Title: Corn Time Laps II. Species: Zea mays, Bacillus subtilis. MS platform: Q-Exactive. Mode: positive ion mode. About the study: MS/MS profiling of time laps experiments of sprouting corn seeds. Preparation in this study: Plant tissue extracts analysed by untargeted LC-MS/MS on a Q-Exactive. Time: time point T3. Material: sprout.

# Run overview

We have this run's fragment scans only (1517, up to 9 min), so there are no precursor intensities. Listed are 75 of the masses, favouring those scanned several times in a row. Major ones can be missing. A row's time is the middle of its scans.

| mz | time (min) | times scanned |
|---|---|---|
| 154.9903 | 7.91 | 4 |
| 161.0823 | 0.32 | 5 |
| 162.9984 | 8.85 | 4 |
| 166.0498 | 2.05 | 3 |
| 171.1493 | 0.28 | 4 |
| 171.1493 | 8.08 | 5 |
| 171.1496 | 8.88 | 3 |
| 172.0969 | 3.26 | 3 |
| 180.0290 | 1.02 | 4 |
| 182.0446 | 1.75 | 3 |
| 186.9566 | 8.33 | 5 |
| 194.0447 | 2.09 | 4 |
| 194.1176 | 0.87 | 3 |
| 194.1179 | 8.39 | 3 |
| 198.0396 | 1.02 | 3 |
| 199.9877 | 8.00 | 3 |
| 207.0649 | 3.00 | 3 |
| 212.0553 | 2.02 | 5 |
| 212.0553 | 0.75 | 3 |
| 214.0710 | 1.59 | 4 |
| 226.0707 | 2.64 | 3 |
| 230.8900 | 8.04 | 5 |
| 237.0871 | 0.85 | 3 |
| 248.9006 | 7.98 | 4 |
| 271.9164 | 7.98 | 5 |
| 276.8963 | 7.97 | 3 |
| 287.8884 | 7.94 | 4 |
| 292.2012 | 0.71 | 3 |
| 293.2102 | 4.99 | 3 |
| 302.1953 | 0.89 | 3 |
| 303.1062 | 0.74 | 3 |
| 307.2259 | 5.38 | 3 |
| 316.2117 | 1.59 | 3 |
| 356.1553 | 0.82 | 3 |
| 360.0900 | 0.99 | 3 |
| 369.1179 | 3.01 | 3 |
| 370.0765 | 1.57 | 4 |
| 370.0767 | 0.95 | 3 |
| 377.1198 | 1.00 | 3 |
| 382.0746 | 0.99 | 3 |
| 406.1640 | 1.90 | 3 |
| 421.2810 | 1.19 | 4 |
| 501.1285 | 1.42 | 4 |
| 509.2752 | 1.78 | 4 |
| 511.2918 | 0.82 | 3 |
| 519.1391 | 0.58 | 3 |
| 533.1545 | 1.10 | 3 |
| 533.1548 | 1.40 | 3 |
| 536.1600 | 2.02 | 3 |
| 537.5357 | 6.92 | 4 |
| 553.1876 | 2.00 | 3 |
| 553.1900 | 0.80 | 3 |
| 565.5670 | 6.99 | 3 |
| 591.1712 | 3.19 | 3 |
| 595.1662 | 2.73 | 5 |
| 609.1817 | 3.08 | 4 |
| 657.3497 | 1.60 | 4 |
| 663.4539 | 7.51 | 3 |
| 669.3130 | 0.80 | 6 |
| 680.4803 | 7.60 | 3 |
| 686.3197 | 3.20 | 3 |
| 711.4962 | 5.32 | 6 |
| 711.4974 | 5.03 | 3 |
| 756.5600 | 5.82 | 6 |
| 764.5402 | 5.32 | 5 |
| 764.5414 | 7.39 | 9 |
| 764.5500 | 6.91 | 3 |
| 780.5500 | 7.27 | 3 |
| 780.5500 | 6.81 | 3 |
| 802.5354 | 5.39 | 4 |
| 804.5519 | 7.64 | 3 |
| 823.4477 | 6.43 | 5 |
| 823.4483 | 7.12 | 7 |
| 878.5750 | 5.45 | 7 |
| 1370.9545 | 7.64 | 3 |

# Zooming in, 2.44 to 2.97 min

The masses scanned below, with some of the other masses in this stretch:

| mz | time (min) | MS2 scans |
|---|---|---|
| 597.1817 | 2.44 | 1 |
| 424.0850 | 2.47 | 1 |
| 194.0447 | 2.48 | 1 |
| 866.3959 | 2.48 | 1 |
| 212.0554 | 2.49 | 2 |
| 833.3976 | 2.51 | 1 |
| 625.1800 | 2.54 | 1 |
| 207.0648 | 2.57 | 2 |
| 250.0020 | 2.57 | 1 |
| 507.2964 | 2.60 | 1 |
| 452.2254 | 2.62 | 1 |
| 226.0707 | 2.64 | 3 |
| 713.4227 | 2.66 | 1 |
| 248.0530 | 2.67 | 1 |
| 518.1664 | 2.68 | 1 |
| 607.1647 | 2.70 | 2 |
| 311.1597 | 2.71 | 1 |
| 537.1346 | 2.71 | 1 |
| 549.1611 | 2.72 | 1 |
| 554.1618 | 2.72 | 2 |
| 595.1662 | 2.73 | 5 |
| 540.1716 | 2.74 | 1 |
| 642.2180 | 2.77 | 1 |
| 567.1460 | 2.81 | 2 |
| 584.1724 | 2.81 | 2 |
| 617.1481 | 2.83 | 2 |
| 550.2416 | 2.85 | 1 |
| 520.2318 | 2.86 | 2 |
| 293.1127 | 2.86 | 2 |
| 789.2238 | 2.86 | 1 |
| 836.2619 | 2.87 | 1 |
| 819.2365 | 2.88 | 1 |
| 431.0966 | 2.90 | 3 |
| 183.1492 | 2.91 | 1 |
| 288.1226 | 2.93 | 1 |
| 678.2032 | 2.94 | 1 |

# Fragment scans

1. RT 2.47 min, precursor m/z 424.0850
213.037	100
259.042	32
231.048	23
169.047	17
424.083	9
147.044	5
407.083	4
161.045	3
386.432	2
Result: Ion C16H19NNaO11+, likely [M+Na]+ of C16H19NO11; structure open. This ion alone may not settle the call.
Fragment ions:
424.083 = C16H19NNaO11+ (precursor)
259.042 = C8H12NaO8+
231.048 = C7H12NaO7+
213.037 = C7H10NaO6+
169.047 = C6H10NaO4+
147.044 = C9H7O2+

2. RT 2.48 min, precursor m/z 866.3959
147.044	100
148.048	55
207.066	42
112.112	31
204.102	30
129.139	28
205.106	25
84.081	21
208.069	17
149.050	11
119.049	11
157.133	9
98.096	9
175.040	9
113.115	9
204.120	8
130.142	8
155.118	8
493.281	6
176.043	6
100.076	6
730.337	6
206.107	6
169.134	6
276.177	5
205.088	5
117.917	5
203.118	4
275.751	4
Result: Small ions: 169.134 C9H17N2O+, 157.133 C8H17N2O+, 155.118 C8H15N2O+, 129.139 C7H17N2+, 112.112 C7H14N+, 100.076 C5H10NO+, 98.096 C6H12N+, 84.081 C5H10N+. Possible markers: 84.081 (lysine or pipecolate immonium).

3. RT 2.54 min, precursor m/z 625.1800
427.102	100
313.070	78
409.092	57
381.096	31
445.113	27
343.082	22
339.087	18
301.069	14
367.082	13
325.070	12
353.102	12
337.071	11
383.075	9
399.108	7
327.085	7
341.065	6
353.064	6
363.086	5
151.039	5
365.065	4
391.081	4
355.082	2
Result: Ion formula C28H33O16+; adduct and structure open. Likely class: Flavonoids.
Fragment ions:
445.113 = C22H21O10+
427.102 = C22H19O9+
399.108 = C21H19O8+
383.075 = C20H15O8+
381.096 = C21H17O7+
367.082 = C20H15O7+
353.102 = C20H17O6+
343.082 = C18H15O7+
341.065 = C18H13O7+
339.087 = C19H15O6+
337.071 = C19H13O6+
327.085 = C18H15O6+
325.070 = C18H13O6+
313.070 = C17H13O6+
151.039 = C8H7O3+

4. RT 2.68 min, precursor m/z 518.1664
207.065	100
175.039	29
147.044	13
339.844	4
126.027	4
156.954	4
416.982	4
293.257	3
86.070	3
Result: Ion formula C25H28NO11+; adduct and structure open. Likely class: Organooxygen compounds.
Fragment ions:
207.065 = C11H11O4+
175.039 = C10H7O3+
147.044 = C9H7O2+

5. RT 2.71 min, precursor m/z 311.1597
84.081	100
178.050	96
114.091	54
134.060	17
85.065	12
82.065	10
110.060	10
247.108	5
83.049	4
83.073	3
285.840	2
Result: Ion formula probably C15H23N2O5+. This ion alone may not settle the call.
Fragment ions:
247.108 = C13H15N2O3+
178.050 = C9H8NO3+
134.060 = C8H8NO+
114.091 = C6H12NO+
110.060 = C6H8NO+
85.065 = C5H9O+
84.081 = C5H10N+
82.065 = C5H8N+

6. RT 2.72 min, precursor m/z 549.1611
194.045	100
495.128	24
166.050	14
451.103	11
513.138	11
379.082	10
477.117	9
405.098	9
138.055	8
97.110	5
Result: Ion formula probably C26H29O13+. Some main peaks are unassigned, so the spectrum may be mixed.

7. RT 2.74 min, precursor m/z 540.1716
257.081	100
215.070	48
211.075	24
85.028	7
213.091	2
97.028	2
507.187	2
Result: Ion C24H30NO13+, likely [M+NH4]+ of C24H26O13; structure open.
Fragment ions:
257.081 = C15H13O4+
215.070 = C13H11O3+
211.075 = C14H11O2+
85.028 = C4H5O2+

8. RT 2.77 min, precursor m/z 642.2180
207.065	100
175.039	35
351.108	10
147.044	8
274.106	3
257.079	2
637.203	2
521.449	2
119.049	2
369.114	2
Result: Ion formula C32H36NO13+; adduct and structure open.
Fragment ions:
351.108 = C17H19O8+
207.065 = C11H11O4+
175.039 = C10H7O3+
147.044 = C9H7O2+

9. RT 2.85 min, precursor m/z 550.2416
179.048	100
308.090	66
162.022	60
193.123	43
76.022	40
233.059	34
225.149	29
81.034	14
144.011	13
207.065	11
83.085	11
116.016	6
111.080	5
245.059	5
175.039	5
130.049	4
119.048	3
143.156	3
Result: Ion C23H40N3O10S+, likely [M+H]+ of C23H39N3O10S; structure open. Likely class: Carboxylic acids and derivatives.
Fragment ions:
308.090 = C10H18N3O6S+
233.059 = C8H13N2O4S+
225.149 = C13H21O3+
207.065 = C11H11O4+
193.123 = C12H17O2+
175.039 = C10H7O3+
162.022 = C5H8NO3S+
144.011 = C5H6NO2S+
116.016 = C4H6NOS+
111.080 = C7H11O+
83.085 = C6H11+
81.034 = C5H5O+
76.022 = C2H6NS+

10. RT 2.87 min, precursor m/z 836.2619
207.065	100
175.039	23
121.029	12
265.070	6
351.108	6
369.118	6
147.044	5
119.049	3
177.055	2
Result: Ion C38H46NO20+, likely [M+NH4]+ of C38H42O20; structure open.
Fragment ions:
369.118 = C17H21O9+
351.108 = C17H19O8+
265.070 = C13H13O6+
207.065 = C11H11O4+
175.039 = C10H7O3+
147.044 = C9H7O2+
121.029 = C7H5O2+
Candidates for C38H42O20 [M+NH4]+, with the chance of each:
COc1cc(C=CC(=O)OCC2OC(OCC3OC(OC4=Cc5c(O)cc(O)cc5OC4c4ccc(O)c(O)c4)C(O)C(O)C3O)C(O)C(O)C2O)cc(OC)c1O (0.07)
COc1cc(C=CC(=O)OC2C(COC3OC(CO)C(O)C(O)C3O)OC(OC3=Cc4c(O)cc(O)cc4OC3c3ccc(O)c(O)c3)C(O)C2O)cc(OC)c1O (0.05)
other (0.88)

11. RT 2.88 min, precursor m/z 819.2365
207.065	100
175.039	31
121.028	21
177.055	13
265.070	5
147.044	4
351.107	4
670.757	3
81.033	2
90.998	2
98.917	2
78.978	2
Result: Comes out with scan 10, and together they fit one molecule, C38H42O20, as [M+NH4]+ there and [M+H]+ here. So this ion is probably C38H43O20+.
Fragment ions:
265.070 = C13H13O6+
207.065 = C11H11O4+
177.055 = C10H9O3+
175.039 = C10H7O3+
121.028 = C7H5O2+

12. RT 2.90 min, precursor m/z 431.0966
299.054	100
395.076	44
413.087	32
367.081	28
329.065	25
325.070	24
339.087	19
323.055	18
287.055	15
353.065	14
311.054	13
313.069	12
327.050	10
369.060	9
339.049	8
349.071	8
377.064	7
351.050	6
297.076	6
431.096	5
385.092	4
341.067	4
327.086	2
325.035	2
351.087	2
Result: Ion formula C21H19O10+; adduct and structure open. Likely class: Flavonoids.
Fragment ions:
431.096 = C21H19O10+ (precursor)
413.087 = C21H17O9+
395.076 = C21H15O8+
377.064 = C21H13O7+
369.060 = C19H13O8+
367.081 = C20H15O7+
353.065 = C19H13O7+
351.050 = C19H11O7+
349.071 = C20H13O6+
339.087 = C19H15O6+
339.049 = C18H11O7+
329.065 = C17H13O7+
327.050 = C17H11O7+
325.070 = C18H13O6+
323.055 = C18H11O6+
311.054 = C17H11O6+
299.054 = C16H11O6+
297.076 = C17H13O5+
287.055 = C15H11O6+

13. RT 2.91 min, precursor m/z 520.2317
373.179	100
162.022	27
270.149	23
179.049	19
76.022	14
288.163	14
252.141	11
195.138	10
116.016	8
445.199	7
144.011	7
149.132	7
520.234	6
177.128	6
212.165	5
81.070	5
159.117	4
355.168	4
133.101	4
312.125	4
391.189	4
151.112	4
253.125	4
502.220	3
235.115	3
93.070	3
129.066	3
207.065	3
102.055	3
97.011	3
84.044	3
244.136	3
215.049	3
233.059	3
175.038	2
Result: Ion C22H38N3O9S+, likely [M+H]+ of C22H37N3O9S; structure open. Likely class: Carboxylic acids and derivatives.
Fragment ions:
520.234 = C22H38N3O9S+ (precursor)
445.199 = C20H33N2O7S+
373.179 = C17H29N2O5S+
355.168 = C17H27N2O4S+
312.125 = C15H22NO4S+
288.163 = C14H26NO3S+
252.141 = C14H22NOS+
212.165 = C12H22NO2+
195.138 = C12H19O2+
177.128 = C12H17O+
162.022 = C5H8NO3S+
159.117 = C12H15+
149.132 = C11H17+
144.011 = C5H6NO2S+
133.101 = C10H13+
116.016 = C4H6NOS+
81.070 = C6H9+
76.022 = C2H6NS+

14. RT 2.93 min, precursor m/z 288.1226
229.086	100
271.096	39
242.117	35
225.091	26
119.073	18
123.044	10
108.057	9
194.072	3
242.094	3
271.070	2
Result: Ion formula C16H18NO4+; adduct and structure open. Likely class: Benzene and substituted derivatives.
Fragment ions:
271.096 = C16H15O4+
242.117 = C15H16NO2+
229.086 = C14H13O3+
225.091 = C15H13O2+
123.044 = C7H7O2+
119.073 = C8H9N+•

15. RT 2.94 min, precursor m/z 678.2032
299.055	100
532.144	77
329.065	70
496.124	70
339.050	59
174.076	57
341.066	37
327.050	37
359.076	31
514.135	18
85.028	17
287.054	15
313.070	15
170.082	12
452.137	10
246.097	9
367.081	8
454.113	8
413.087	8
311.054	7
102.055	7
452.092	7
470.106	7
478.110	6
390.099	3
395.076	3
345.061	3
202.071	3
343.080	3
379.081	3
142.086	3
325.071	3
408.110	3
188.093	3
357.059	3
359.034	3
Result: Ion C31H36NO16+, likely [M+H]+ of C31H35NO16; structure open.
Fragment ions:
532.144 = C25H26NO12+
514.135 = C25H24NO11+
496.124 = C25H22NO10+
454.113 = C23H20NO9+
413.087 = C21H17O9+
367.081 = C20H15O7+
359.076 = C18H15O8+
341.066 = C18H13O7+
339.050 = C18H11O7+
329.065 = C17H13O7+
327.050 = C17H11O7+
313.070 = C17H13O6+
299.055 = C16H11O6+
287.054 = C15H11O6+
246.097 = C10H16NO6+
174.076 = C7H12NO4+
170.082 = C8H12NO3+
102.055 = C4H8NO2+
85.028 = C4H5O2+

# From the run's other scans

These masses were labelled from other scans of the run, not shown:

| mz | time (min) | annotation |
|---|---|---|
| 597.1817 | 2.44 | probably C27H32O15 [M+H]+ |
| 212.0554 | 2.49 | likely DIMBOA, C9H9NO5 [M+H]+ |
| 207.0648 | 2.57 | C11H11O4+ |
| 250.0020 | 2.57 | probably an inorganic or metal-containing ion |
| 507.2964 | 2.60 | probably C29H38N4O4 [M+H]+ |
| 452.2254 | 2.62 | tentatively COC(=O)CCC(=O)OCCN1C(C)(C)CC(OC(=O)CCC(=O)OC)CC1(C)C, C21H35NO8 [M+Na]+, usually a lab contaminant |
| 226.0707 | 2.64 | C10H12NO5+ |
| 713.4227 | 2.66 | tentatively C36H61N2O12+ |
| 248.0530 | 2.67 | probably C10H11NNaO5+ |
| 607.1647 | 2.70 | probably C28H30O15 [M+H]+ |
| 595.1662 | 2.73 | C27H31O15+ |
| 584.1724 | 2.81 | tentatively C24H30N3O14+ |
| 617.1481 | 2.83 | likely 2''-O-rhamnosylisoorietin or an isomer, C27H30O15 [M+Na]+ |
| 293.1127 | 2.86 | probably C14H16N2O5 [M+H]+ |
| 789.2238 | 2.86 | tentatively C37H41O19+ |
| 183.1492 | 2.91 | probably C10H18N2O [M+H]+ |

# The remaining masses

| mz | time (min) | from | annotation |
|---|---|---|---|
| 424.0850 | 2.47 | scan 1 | probably C16H19NO11 [M+Na]+ |
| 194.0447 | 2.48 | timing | probably [M+H-H2O]+ of the molecule that gives 212.0554 (likely DIMBOA) |
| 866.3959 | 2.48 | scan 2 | unknown |
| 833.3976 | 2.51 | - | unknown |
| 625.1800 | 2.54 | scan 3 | C28H33O16+ |
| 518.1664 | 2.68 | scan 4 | C25H28NO11+ |
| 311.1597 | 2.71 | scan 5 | tentatively C15H23N2O5+ |
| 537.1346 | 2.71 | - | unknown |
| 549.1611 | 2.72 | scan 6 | tentatively C26H29O13+ (the spectrum may be mixed) |
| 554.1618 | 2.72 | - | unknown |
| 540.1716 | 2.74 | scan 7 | probably C24H26O13 [M+NH4]+ |
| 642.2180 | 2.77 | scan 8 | C32H36NO13+ |
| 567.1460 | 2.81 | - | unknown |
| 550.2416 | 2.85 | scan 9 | probably C23H39N3O10S [M+H]+ |
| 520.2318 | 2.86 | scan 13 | probably C22H37N3O9S [M+H]+ |
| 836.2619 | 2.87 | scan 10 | probably C38H42O20 [M+NH4]+ |
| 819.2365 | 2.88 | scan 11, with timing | probably [M+H]+ of the molecule that gives 836.2619 (C38H42O20) |
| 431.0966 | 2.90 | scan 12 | C21H19O10+ |
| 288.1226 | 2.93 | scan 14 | C16H18NO4+ |
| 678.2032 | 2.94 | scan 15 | probably C31H35NO16 [M+H]+ |

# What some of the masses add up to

- At 2.49 min, 2 masses probably come from one molecule, likely DIMBOA (C9H9NO5): 212.0554 [M+H]+ and 194.0447 [M+H-H2O]+.
- At 2.87 min, 2 masses probably come from one molecule, C38H42O20: 836.2619 [M+NH4]+ and 819.2365 [M+H]+.